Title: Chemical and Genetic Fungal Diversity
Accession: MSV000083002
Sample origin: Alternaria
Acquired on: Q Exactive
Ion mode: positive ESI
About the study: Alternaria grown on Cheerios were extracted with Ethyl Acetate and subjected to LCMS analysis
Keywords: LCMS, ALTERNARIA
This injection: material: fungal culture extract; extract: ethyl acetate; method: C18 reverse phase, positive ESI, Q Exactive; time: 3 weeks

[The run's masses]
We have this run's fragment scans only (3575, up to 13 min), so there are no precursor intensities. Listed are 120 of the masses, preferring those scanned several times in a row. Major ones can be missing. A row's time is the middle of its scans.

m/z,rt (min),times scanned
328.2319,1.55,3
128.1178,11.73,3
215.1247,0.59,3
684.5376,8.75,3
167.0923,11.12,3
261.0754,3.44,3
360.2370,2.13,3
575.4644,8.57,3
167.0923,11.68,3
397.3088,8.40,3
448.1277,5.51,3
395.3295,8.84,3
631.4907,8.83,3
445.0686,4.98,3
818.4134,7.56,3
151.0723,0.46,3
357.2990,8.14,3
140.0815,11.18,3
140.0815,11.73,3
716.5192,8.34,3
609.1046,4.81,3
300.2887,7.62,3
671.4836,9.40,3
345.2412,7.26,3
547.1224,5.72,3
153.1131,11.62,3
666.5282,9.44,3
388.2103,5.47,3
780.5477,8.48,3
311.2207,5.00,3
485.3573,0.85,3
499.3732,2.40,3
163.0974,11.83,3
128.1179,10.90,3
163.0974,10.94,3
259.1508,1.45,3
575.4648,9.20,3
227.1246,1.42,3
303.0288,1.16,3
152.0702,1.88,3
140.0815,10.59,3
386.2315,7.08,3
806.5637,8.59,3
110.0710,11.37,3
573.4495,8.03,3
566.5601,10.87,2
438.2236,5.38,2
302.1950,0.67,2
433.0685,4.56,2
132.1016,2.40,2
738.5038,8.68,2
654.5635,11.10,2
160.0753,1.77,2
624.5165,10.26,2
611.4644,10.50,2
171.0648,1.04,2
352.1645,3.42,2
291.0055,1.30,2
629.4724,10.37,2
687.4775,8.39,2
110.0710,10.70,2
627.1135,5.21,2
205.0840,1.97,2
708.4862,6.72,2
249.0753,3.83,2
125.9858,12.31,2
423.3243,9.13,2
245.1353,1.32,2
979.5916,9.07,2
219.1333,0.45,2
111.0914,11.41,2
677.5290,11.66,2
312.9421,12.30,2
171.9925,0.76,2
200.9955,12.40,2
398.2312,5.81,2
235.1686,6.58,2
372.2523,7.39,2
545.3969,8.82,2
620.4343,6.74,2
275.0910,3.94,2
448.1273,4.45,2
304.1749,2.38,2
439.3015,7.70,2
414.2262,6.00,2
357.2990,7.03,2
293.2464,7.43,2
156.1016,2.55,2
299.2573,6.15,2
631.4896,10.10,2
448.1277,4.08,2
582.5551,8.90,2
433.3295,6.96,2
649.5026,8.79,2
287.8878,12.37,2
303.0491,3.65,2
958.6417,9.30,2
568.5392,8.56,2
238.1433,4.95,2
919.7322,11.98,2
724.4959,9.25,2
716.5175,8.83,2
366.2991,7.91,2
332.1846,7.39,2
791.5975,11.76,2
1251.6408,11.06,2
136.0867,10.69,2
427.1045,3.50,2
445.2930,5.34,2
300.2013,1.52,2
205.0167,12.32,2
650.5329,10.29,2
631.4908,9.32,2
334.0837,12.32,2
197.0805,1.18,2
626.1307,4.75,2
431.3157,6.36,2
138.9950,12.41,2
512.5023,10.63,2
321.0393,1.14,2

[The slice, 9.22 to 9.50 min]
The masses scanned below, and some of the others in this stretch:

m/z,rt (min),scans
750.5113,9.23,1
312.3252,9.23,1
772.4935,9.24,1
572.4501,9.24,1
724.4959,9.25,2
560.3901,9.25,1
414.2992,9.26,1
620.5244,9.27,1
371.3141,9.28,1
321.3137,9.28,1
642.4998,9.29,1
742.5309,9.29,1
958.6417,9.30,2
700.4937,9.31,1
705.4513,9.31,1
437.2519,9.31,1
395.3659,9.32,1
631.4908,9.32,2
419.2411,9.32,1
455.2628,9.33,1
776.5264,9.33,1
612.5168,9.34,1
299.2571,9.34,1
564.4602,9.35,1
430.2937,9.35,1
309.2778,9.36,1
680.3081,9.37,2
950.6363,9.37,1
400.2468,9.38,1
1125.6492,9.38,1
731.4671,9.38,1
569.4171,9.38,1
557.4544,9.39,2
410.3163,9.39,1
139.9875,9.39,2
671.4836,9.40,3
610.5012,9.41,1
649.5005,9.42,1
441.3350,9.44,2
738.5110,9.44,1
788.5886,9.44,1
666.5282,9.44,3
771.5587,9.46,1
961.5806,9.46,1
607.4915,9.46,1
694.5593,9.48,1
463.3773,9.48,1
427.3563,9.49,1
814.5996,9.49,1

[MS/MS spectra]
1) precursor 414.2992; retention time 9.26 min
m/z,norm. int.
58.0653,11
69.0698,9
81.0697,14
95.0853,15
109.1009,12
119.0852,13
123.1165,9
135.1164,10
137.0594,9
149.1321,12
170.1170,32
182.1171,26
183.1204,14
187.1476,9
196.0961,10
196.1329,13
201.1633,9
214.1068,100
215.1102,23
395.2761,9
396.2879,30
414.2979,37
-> Losses from the precursor: H2O to 396.2879. Ion C26H40NO3+, likely [M+H]+ of C26H39NO3; structure open.
Possible structures for C26H39NO3 [M+H]+ (probability):
  0.28 CC=C(C)C1C=CC2CC(C)CC(C)C2C1C(O)=C1C(=O)C(C(C)CC)N(C)C1=O
  0.17 Trichobotrysin E, CC=C(C)C1C(C)=CC2CCCC(C)C2C1C(O)=C1C(=O)C(C(C)CC)N(C)C1=O
  0.55 none of these

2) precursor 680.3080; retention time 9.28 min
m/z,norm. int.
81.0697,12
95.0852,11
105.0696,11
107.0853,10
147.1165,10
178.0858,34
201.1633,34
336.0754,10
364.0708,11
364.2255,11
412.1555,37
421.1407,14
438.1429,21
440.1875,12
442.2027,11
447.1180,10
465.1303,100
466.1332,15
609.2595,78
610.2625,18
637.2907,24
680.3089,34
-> Low-mass fragments fit 147.1165 C11H15+, 107.0853 C8H11+, 105.0696 C8H9+, 95.0852 C7H11+, 81.0697 C6H9+. No confident formula. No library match.

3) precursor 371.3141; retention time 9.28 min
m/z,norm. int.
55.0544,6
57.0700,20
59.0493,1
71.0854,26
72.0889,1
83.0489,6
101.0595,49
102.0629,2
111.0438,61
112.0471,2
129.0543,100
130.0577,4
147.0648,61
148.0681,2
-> Level 2: Di(2-ethylhexyl) adipate | C22H42O4 | [M+H]+ | CCCCC(CC)COC(=O)CCCCC(=O)OCC(CC)CCCC

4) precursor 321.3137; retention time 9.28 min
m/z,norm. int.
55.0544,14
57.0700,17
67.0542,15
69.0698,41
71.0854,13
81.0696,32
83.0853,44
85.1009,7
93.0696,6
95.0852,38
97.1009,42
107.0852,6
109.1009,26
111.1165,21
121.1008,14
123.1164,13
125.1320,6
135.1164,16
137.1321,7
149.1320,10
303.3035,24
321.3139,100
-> Peaks explained: 109.1009 C8H13+, 97.1009 C7H13+, 95.0852 C7H11+, 83.0853 C6H11+, 81.0696 C6H9+, 69.0698 C5H9+. Composition C22H41O+; not identified further.

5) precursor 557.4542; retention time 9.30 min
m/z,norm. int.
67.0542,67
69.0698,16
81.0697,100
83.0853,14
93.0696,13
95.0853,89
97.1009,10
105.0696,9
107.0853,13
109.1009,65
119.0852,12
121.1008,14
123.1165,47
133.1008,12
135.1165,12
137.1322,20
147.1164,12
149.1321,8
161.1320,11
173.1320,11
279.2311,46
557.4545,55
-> Fragments: 109.1009 C8H13+, 95.0853 C7H11+, 81.0697 C6H9+, 67.0542 C5H7+. Composition C36H61O4+; not identified further.

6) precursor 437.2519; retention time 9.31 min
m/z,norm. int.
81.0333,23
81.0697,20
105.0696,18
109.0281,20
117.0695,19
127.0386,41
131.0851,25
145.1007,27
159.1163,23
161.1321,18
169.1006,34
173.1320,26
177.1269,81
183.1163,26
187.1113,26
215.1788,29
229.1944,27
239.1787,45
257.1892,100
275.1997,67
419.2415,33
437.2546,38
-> Composition C24H37O7+; not identified further.

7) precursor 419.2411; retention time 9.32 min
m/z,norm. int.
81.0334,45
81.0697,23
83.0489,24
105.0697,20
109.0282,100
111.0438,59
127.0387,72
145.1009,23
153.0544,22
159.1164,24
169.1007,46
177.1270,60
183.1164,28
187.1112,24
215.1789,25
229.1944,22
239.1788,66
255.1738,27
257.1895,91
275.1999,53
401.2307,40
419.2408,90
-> Composition C24H35O6+; not identified further.

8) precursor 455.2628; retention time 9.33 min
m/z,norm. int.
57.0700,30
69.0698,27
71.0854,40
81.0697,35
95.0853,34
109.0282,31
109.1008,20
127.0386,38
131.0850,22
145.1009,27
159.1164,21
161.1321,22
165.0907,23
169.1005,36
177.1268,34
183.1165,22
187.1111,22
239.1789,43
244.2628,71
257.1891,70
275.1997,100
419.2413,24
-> Composition C24H39O8+; not identified further.

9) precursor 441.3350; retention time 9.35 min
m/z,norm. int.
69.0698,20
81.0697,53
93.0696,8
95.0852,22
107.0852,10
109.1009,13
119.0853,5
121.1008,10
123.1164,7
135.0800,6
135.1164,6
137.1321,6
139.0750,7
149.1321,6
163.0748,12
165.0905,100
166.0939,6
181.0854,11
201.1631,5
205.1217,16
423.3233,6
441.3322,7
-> Peaks explained: 205.1217 C13H17O2+, 165.0905 C10H13O2+, 109.1009 C8H13+, 95.0852 C7H11+, 81.0697 C6H9+, 69.0698 C5H9+. Ion C29H45O3+, likely [M+H]+ of C29H44O3; structure open. Likely class: Prenol lipids.
Possible structures for C29H44O3 [M+H]+ (probability):
  0.41 Vatiquinone, CC(C)=CCCC(C)=CCCC(C)=CCCC(C)(O)CCC1=C(C)C(=O)C(C)=C(C)C1=O
  0.13 13'-hydroxy-alpha-tocotrienol, CC(=CCCC(C)=CCCC(C)=CCCC1(C)CCc2c(C)c(O)c(C)c(C)c2O1)CO
  0.06 CC(C)=CCCC(C)=CCCC(C)=CCCC1(C)CCc2c(CO)c(O)c(C)c(C)c2O1
  0.40 none of these

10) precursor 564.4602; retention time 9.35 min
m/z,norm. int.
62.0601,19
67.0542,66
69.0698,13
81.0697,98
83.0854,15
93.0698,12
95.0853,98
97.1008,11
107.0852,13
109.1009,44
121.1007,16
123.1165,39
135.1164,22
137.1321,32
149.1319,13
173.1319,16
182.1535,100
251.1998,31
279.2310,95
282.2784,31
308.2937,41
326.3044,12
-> Best ion formula, uncertain: C34H62NO5+.

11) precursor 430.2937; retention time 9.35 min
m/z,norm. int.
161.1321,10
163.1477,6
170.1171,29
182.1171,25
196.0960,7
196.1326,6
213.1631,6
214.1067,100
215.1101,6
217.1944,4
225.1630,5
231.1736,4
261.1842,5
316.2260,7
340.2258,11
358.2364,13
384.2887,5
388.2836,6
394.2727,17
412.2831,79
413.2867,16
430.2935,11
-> Assigned product ions: 412.2831 C26H38NO3+, 394.2727 C26H36NO2+, 358.2364 C22H32NO3+, 214.1067 C10H16NO4+, 182.1171 C10H16NO2+, 170.1171 C9H16NO2+. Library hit: CCC(C)c1c(O)c(C(=O)C2C3C(C)CC(C)CC3C=CC2C2(C)OC2C)c(O)n1C; C26H39NO4; [M+H]+.

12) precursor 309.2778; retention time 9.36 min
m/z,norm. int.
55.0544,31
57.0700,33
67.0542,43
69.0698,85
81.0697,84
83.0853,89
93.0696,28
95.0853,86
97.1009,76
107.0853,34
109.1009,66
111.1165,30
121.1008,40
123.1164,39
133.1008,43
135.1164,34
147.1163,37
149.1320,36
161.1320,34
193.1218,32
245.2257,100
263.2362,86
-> C20H36O2, seen as [M+H]+: FA 18:2 ethyl ester. Double-bond position and branching are not determined.

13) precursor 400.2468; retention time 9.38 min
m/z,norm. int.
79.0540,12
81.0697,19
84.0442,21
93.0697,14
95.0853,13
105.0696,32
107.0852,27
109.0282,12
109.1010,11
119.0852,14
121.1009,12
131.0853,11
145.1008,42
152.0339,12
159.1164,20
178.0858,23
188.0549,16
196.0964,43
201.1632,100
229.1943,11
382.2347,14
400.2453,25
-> Level 3: C24H33NO4 | [M+H]+ | Altersetin or isomer | C(C)(O)C1N=C(O)C(=C(O)C2(C)C(C=CC=CC)C=CC3CC(C)CCC32)C1=O The isomer CC=CC=CC1C=CC2CC(C)CCC2C1(C)C(=O)c1c(O)[nH]c(C(C)O)c1O fits about as well.

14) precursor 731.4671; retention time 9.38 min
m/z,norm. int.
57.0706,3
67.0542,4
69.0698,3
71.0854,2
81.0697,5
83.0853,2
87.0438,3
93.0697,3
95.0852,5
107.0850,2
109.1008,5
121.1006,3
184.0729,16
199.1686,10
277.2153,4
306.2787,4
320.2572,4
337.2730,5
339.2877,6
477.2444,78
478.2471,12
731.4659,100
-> Low-mass fragments fit 109.1008 C8H13+, 95.0852 C7H11+, 81.0697 C6H9+, 67.0542 C5H7+. Formula candidates: C37H67N2O12+ 0.27. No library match.

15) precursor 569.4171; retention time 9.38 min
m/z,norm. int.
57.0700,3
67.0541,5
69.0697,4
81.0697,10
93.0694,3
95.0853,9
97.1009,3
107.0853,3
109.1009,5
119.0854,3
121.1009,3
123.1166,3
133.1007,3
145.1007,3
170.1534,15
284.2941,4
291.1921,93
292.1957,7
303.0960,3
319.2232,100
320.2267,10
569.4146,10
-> Low-mass fragments fit 170.1534 C10H20NO+, 109.1009 C8H13+, 95.0853 C7H11+, 81.0697 C6H9+, 67.0541 C5H7+. No confident formula. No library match.

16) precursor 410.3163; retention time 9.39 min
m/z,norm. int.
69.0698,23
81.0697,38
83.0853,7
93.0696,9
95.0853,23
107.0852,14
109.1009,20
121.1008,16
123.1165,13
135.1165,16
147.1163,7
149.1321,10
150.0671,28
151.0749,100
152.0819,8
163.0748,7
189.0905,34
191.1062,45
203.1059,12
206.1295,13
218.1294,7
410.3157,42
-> Fragments: 191.1062 C12H15O2+, 151.0749 C9H11O2+. Precursor ion composition C28H42O2+; no structure assigned.

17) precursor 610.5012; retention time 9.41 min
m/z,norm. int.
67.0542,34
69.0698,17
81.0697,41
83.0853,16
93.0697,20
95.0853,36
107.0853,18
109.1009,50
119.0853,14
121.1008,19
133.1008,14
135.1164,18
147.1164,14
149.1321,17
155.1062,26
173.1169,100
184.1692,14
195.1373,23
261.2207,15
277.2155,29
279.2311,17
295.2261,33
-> Ion C36H68NO6+, likely [M+NH4]+ of C36H64O6; structure open.

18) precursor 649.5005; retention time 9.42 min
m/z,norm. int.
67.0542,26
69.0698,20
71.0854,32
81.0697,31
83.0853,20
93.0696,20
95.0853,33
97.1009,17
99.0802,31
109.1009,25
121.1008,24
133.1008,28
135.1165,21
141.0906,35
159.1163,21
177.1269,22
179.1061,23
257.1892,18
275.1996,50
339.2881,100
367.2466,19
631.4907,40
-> Losses from the precursor: H2O to 631.4907. Best ion formula, uncertain: C39H69O7+.

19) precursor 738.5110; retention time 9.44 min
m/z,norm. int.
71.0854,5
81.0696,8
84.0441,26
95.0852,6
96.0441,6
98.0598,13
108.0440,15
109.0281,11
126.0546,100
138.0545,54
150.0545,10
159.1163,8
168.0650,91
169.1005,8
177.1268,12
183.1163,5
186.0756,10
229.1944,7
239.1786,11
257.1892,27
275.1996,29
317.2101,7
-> Best ion formula, uncertain: C39H73NNaO10+. This ion alone may not settle the call.

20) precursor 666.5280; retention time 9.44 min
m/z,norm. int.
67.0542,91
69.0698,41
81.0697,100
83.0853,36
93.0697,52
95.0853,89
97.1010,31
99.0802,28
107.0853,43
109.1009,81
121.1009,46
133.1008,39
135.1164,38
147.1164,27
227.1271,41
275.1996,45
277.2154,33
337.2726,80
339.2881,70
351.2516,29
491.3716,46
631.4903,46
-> Best ion formula, uncertain: C39H72NO7+. This ion alone may not settle the call.

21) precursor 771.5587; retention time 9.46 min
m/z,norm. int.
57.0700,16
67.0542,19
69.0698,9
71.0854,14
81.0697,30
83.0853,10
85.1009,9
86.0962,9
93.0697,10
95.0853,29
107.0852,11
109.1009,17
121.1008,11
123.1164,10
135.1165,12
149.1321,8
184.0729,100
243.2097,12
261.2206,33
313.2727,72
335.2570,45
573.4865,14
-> Low-mass fragments fit 109.1009 C8H13+, 95.0853 C7H11+, 81.0697 C6H9+, 67.0542 C5H7+, 57.0700 C4H9+. No confident formula. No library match.

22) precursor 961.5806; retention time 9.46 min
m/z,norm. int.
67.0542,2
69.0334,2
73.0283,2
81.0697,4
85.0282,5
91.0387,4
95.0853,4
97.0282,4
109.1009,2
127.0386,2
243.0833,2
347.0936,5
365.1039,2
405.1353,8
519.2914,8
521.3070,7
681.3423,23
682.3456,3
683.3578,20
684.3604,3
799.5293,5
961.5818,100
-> Losses from the precursor: C6H10O5 to 799.5293. Best ion formula, uncertain: C48H85N2O17+. This ion alone may not settle the call.

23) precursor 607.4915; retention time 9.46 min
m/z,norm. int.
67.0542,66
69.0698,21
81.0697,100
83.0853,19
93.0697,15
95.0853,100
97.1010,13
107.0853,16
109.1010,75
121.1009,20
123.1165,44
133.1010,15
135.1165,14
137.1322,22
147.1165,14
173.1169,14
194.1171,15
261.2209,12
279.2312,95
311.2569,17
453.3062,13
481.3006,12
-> Best ion formula, uncertain: C37H67O6+.

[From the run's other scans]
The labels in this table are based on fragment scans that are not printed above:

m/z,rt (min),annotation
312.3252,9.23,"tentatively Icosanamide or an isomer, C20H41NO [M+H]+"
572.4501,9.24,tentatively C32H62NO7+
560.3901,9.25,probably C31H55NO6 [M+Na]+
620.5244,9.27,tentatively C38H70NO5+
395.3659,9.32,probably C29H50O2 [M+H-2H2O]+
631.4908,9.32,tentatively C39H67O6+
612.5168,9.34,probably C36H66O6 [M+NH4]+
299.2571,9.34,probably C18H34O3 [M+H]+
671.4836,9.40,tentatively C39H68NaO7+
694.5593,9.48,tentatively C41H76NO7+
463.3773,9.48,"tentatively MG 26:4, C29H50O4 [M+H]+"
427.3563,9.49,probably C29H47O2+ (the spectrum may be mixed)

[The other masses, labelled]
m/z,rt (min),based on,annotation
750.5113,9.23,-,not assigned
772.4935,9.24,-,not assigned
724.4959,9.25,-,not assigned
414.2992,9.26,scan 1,probably C26H39NO3 [M+H]+
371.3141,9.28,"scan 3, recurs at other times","putatively Di(2-ethylhexyl) adipate, C22H42O4 [M+H]+, usually a lab contaminant (perhaps background, or a peak's tail)"
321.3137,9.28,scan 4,C22H41O+
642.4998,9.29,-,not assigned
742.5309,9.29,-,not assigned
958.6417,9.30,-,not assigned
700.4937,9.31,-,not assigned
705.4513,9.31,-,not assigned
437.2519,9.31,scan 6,C24H37O7+
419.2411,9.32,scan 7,C24H35O6+
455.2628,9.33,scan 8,C24H39O8+
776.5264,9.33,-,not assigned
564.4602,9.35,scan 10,tentatively C34H62NO5+
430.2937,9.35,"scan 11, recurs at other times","putatively CCC(C)c1c(O)c(C(=O)C2C3C(C)CC(C)CC3C=CC2C2(C)OC2C)c(O)n1C, C26H39NO4 [M+H]+ (perhaps background, or a peak's tail)"
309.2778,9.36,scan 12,"putatively FA 18:2 ethyl ester, C20H36O2 [M+H]+"
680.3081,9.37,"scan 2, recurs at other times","not assigned (perhaps background, or a peak's tail)"
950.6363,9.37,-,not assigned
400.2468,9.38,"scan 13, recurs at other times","tentatively Altersetin or an isomer, C24H33NO4 [M+H]+ (perhaps background, or a peak's tail)"
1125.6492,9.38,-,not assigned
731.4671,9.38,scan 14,not assigned
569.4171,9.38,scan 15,not assigned
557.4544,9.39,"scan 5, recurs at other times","C36H61O4+ (perhaps background, or a peak's tail)"
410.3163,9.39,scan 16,C28H42O2+
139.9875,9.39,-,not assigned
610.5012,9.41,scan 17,probably C36H64O6 [M+NH4]+
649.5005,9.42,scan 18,tentatively C39H69O7+
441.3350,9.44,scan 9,probably C29H44O3 [M+H]+
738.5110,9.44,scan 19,tentatively C39H73NNaO10+
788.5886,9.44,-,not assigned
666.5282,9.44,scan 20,tentatively C39H72NO7+
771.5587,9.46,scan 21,not assigned
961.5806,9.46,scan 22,tentatively C48H85N2O17+
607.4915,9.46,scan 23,tentatively C37H67O6+
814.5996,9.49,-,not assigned